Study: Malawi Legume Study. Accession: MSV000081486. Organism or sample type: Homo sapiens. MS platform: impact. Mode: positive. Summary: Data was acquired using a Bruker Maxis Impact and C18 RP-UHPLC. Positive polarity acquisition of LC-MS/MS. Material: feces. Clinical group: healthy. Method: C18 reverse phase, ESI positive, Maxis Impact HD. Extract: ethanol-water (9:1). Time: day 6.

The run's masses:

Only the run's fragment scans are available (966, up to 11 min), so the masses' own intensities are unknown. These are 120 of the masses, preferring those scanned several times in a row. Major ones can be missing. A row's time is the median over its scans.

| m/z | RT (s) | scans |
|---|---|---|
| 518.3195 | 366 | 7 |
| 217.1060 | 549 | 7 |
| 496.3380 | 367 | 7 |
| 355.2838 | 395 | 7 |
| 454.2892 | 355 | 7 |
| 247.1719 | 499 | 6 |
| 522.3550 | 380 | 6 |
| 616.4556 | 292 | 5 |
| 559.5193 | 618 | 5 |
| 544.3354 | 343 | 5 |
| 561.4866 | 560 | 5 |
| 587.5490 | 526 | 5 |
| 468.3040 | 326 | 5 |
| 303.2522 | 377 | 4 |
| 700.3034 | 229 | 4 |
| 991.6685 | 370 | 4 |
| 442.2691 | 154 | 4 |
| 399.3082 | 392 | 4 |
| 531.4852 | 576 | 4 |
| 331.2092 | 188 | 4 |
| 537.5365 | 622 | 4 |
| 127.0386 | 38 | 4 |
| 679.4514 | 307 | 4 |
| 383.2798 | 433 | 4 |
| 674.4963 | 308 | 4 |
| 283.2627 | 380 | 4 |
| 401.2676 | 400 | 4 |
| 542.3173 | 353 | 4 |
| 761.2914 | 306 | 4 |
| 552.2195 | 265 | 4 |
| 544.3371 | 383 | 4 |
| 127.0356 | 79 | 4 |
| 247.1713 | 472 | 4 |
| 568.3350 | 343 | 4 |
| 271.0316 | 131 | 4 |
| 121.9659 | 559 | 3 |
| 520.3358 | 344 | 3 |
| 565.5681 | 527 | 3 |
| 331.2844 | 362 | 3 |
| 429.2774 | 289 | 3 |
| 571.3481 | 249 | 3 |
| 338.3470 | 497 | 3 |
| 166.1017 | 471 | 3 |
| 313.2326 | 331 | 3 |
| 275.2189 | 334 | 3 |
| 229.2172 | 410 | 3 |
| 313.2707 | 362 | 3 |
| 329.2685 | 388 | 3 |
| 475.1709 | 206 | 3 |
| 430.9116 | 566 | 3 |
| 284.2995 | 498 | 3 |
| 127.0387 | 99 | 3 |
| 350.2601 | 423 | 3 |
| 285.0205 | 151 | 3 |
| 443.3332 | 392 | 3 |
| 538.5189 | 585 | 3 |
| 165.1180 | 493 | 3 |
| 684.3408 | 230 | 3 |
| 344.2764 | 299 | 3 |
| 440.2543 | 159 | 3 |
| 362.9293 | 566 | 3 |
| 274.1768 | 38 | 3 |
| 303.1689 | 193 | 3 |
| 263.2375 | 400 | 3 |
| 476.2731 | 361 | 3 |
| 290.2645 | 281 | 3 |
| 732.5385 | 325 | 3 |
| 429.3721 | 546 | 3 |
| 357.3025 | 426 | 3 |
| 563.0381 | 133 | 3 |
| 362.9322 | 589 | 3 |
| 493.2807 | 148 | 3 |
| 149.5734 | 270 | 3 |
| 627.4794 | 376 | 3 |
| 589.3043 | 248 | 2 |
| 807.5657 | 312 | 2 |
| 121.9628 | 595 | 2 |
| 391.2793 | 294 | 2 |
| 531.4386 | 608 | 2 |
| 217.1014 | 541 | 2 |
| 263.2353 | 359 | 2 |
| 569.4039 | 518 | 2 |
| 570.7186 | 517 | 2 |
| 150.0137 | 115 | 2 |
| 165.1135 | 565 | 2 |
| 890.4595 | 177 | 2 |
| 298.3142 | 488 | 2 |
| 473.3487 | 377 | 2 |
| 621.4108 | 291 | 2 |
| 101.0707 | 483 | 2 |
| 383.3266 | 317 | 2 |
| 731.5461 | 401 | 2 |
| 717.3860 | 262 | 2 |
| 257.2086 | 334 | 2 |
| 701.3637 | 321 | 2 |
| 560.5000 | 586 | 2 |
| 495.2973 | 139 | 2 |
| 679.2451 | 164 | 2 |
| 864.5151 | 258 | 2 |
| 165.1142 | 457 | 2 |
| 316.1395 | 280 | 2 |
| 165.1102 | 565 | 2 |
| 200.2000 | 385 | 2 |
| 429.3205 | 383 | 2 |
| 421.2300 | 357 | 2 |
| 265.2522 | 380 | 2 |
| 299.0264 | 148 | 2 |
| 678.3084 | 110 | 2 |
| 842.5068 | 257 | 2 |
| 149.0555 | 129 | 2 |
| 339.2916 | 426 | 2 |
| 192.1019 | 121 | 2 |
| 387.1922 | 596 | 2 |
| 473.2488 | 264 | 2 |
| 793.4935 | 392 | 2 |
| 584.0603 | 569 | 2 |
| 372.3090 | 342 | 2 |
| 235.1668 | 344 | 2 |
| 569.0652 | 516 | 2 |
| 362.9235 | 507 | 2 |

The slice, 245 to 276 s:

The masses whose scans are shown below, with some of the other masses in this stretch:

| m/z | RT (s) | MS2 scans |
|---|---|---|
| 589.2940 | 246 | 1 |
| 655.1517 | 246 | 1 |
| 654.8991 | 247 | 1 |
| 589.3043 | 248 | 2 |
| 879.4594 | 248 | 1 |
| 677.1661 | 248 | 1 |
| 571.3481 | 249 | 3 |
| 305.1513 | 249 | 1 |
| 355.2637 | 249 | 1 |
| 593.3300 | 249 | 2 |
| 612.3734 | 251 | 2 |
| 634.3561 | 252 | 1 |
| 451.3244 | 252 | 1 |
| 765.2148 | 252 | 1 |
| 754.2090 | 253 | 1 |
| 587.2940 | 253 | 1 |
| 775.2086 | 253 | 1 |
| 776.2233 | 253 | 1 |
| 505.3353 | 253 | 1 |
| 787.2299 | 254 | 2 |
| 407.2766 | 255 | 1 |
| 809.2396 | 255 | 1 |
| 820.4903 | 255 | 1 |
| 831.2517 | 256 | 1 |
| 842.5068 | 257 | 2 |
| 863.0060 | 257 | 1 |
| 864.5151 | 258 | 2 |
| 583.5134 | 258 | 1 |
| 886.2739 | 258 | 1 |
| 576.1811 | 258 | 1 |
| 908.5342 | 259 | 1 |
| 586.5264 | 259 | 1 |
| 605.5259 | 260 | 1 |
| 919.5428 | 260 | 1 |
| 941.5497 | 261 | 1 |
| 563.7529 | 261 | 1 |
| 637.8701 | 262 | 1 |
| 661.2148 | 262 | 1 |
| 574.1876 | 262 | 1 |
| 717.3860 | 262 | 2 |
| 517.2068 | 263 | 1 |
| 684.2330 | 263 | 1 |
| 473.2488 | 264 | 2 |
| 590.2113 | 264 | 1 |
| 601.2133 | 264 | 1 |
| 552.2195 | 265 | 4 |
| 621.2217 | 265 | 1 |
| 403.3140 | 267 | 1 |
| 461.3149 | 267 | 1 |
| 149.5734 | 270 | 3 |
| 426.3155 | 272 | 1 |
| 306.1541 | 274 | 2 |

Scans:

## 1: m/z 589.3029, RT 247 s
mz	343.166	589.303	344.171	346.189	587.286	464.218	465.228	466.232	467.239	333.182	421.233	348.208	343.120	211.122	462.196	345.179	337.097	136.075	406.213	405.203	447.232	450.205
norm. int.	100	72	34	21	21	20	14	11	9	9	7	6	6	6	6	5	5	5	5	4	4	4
Fragments: 466.232 C26H32N3O5+, 465.228 C28H33O6+, 464.218 C26H30N3O5+, 343.166 C19H23N2O4+. [M+H]+ of C33H40N4O6; best candidate, uncertain: C=CC1=C(C)C(CC2=NC(=Cc3[nH]c(CC4NC(=O)C(C)=C4CC)c(C)c3CCC(=O)O)C(CCC(=O)O)=C2C)NC1=O. Likely class: Tetrapyrroles and derivatives.
Ranked candidates for C33H40N4O6 [M+H]+:
- C=CC1=C(C)C(CC2=NC(=Cc3[nH]c(CC4NC(=O)C(C)=C4CC)c(C)c3CCC(=O)O)C(CCC(=O)O)=C2C)NC1=O (0.54)
- none of these (0.46)

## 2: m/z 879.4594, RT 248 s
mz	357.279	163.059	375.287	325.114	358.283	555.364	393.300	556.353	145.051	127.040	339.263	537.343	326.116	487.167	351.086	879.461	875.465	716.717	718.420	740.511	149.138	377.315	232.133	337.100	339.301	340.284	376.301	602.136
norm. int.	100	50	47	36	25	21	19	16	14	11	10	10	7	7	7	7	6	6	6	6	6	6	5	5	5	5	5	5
Ion C42H71O19+, likely [M+H]+ of C42H70O19; structure open. Likely class: Steroids and steroid derivatives.

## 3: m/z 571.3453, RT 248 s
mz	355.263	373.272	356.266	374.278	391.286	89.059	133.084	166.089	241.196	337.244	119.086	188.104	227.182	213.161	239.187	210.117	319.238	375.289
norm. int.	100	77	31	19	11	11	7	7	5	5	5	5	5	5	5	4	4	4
The ion is C30H51O10+. Some main peaks are unassigned, so the spectrum may be mixed.

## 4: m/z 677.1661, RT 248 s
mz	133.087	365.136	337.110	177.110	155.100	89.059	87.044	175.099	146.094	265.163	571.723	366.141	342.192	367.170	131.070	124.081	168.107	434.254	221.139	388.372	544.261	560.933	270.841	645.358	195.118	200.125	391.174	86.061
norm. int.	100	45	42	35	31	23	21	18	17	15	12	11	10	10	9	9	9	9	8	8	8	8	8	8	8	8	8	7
By mass alone: 133.087 C6H13O3+, 89.059 C4H9O2+, 87.044 C4H7O2+, 86.061 C4H8NO+. Often a marker: 133.087 (polyethylene glycol unit), 89.059 (polyethylene glycol unit); isomers are possible.

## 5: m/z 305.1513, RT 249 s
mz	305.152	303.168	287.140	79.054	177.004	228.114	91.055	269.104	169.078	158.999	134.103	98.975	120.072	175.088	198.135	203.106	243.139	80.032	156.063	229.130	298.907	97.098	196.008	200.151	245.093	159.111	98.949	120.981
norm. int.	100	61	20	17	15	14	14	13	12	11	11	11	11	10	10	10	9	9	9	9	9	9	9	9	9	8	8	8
Precursor loses H2O to 287.140. By mass alone: 91.055 C7H7+, 79.054 C6H7+. Often a marker: 91.055 (benzyl or tropylium); isomers are possible.

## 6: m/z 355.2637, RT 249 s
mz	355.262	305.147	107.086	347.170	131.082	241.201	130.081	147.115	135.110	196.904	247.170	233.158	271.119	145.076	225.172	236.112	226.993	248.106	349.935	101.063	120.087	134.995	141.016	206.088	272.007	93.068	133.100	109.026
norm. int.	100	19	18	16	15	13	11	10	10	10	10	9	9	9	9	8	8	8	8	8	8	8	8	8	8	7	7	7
The ion is C24H35O2+. A better scan would help confirm this.

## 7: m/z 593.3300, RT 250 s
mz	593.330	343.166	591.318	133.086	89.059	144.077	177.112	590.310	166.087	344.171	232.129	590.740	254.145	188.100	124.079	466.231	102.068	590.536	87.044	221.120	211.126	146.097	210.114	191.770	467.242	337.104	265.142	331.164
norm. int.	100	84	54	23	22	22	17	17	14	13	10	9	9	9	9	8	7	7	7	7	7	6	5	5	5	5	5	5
Ion formula probably C33H45N4O6+. A better scan would help confirm this.

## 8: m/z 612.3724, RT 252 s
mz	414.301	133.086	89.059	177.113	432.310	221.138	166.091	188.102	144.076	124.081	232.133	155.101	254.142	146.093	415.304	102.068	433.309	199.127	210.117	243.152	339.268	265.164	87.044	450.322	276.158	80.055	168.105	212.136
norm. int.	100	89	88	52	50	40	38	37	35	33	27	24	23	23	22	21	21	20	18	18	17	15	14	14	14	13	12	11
Precursor loses C6H10O5 to 450.322, C6H12O6 to 432.310. Ion C32H54NO10+, likely [M+H]+ of C32H53NO10; structure open. A better scan would help confirm this.
Ranked candidates for C32H53NO10 [M+H]+:
- CC(CCC(=O)NCC(=O)O)C1CCC2C3C(O)CC4CC(OC5OC(CO)C(O)C(O)C5O)CCC4(C)C3CCC12C (in silico) (0.09)
- CC(CCC(=O)NCC(=O)O)C1CCC2C3CCC4CC(OC5OC(CO)C(O)C(O)C5O)CCC4(C)C3CC(O)C12C (0.05)
- none of these (0.86)

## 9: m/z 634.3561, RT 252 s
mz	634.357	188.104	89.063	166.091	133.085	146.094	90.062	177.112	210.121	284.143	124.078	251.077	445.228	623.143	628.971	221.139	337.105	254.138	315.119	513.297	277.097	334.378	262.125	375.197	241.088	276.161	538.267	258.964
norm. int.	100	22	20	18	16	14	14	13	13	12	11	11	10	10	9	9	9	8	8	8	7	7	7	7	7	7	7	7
Appears at about the same time as scan 8, and together they fit one molecule, C32H53NO10, as [M+H]+ there and [M+Na]+ here. The ion is then C32H53NNaO10+.

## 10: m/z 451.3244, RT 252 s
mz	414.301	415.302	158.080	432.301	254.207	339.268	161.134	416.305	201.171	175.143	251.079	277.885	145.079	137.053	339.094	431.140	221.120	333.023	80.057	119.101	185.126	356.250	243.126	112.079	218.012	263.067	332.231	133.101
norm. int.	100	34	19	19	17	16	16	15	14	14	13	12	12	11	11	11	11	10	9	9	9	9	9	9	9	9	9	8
By mass alone: 161.134 C12H17+.

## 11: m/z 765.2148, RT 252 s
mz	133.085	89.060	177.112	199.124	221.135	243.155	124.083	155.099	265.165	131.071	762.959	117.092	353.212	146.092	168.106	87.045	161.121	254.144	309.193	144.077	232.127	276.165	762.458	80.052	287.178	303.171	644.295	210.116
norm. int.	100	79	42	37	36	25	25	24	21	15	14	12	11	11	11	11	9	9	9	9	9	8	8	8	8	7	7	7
By mass alone: 117.092 C6H13O2+, 89.060 C4H9O2+, 87.045 C4H7O2+. Often a marker: 89.060 (polyethylene glycol unit); isomers are possible.

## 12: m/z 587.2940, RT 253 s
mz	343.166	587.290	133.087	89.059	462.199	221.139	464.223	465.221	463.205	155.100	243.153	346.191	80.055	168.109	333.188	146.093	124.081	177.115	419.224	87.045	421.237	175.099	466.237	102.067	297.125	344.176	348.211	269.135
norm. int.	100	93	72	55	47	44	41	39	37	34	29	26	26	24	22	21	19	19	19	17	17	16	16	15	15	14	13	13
By mass alone: 89.059 C4H9O2+, 87.045 C4H7O2+. Often a marker: 89.059 (polyethylene glycol unit); isomers are possible.

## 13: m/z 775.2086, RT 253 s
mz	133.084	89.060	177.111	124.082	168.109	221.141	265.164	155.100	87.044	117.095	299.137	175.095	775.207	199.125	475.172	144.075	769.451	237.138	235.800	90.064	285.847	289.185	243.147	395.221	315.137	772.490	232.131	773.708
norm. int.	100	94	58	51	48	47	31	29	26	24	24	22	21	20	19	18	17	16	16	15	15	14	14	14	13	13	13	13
By mass alone: 89.060 C4H9O2+, 87.044 C4H7O2+. Often a marker: 89.060 (polyethylene glycol unit); isomers are possible.

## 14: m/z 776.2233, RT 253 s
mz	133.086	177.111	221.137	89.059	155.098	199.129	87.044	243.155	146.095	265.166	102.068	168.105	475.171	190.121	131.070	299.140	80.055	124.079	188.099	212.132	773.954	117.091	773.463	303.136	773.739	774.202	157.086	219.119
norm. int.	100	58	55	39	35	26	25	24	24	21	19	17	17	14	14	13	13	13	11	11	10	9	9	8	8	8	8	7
Ion formula probably C32H42NO21+. A better scan would help confirm this.

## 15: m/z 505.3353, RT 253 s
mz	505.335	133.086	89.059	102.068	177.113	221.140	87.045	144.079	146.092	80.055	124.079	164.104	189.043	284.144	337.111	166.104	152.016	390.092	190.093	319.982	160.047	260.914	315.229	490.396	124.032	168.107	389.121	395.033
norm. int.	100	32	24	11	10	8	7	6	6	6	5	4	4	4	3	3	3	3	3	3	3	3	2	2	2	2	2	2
Ion C29H46NO6+, likely [M+H]+ of C29H45NO6; structure open. What was isolated is the M+1 isotope of that ion.

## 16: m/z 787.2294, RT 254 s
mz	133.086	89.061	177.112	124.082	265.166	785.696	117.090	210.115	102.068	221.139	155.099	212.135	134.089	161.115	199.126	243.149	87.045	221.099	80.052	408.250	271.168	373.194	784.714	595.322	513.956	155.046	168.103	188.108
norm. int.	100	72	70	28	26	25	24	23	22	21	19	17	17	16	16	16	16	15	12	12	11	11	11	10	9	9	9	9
By mass alone: 89.061 C4H9O2+, 87.045 C4H7O2+. Often a marker: 89.061 (polyethylene glycol unit); isomers are possible.

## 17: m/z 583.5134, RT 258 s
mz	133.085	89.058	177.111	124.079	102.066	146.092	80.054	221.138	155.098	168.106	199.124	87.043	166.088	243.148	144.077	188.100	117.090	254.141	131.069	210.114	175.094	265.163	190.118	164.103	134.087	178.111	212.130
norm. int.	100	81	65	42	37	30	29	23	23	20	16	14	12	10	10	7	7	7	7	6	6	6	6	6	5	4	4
By mass alone: 89.058 C4H9O2+, 87.043 C4H7O2+. Often a marker: 89.058 (polyethylene glycol unit); isomers are possible.

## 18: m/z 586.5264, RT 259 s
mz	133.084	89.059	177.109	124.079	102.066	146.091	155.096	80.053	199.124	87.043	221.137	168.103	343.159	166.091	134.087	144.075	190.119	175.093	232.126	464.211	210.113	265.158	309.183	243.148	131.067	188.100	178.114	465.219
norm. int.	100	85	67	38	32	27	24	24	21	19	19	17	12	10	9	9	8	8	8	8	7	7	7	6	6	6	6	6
By mass alone: 146.091 C5H12N3O2+, 89.059 C4H9O2+. Often a marker: 89.059 (polyethylene glycol unit); isomers are possible.

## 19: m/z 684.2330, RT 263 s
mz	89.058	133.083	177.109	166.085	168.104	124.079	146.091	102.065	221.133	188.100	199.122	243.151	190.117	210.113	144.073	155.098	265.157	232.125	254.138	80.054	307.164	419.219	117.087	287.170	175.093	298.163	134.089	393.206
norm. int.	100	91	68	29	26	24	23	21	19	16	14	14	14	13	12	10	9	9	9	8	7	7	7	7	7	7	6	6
By mass alone: 146.091 C5H12N3O2+, 102.065 C3H8N3O+.

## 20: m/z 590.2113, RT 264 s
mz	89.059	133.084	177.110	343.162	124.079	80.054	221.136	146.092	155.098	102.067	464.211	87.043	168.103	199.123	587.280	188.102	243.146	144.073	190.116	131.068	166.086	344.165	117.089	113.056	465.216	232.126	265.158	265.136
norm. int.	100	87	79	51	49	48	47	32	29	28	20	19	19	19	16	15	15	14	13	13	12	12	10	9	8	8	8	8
By mass alone: 146.092 C5H12N3O2+, 89.059 C4H9O2+. Often a marker: 89.059 (polyethylene glycol unit); isomers are possible.

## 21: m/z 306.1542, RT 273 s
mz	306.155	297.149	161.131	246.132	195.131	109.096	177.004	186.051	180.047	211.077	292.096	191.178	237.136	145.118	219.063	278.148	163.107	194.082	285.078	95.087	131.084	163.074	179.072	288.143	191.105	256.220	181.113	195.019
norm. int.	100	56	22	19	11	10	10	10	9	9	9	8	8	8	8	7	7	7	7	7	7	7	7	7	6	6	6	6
Precursor loses H2O to 288.143, C2H4O2 to 246.132.

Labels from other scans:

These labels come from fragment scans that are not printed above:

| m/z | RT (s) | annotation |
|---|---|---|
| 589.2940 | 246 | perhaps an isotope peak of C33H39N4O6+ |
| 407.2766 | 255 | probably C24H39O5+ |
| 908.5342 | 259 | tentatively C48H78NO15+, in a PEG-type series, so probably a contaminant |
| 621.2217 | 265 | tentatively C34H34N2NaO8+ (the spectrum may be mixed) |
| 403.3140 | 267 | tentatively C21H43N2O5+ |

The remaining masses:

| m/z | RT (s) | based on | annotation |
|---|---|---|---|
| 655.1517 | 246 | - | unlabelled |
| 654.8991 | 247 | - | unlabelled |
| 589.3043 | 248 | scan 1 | tentatively C=CC1=C(C)C(CC2=NC(=Cc3[nH]c(CC4NC(=O)C(C)=C4CC)c(C)c3CCC(=O)O)C(CCC(=O)O)=C2C)NC1=O, C33H40N4O6 [M+H]+ |
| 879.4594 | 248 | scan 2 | probably C42H70O19 [M+H]+ |
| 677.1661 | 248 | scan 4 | unlabelled |
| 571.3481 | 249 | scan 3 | probably C30H51O10+ (the spectrum may be mixed) |
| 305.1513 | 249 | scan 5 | unlabelled |
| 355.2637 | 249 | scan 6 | probably C24H35O2+ |
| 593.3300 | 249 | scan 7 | tentatively C33H45N4O6+ |
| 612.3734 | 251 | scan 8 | probably C32H53NO10 [M+H]+ |
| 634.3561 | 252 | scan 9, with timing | probably [M+Na]+ of the molecule that gives 612.3734 (C32H53NO10) |
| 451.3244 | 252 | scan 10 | unlabelled |
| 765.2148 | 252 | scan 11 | unlabelled |
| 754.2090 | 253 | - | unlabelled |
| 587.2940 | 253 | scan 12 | unlabelled |
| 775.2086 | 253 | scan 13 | unlabelled |
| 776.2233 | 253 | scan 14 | tentatively C32H42NO21+ |
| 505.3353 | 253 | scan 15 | perhaps an isotope peak of C29H46NO6+ |
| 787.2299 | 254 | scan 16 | unlabelled |
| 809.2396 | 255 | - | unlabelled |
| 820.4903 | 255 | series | likely a PEG-type polymer or detergent, in a series with steps of C2H4O |
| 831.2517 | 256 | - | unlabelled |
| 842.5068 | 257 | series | likely a PEG-type polymer or detergent, in a series with steps of C2H4O |
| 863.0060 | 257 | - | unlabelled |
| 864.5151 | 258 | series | likely a PEG-type polymer or detergent, in a series with steps of C2H4O |
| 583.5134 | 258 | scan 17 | unlabelled |
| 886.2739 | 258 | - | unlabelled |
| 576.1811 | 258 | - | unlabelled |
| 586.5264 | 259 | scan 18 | unlabelled |
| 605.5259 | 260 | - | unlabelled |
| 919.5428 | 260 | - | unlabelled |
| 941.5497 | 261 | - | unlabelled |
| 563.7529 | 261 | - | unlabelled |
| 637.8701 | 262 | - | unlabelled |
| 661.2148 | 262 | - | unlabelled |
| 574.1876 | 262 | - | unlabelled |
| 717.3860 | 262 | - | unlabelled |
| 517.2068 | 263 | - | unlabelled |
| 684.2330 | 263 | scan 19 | unlabelled |
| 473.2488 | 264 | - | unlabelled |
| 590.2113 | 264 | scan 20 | unlabelled |
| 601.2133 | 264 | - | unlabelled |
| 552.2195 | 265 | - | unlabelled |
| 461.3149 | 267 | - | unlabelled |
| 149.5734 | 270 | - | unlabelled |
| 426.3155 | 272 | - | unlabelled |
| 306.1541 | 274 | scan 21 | unlabelled |

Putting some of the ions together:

- At 251 s, 2 masses probably come from one molecule, C32H53NO10: 612.3734 [M+H]+ and 634.3561 [M+Na]+.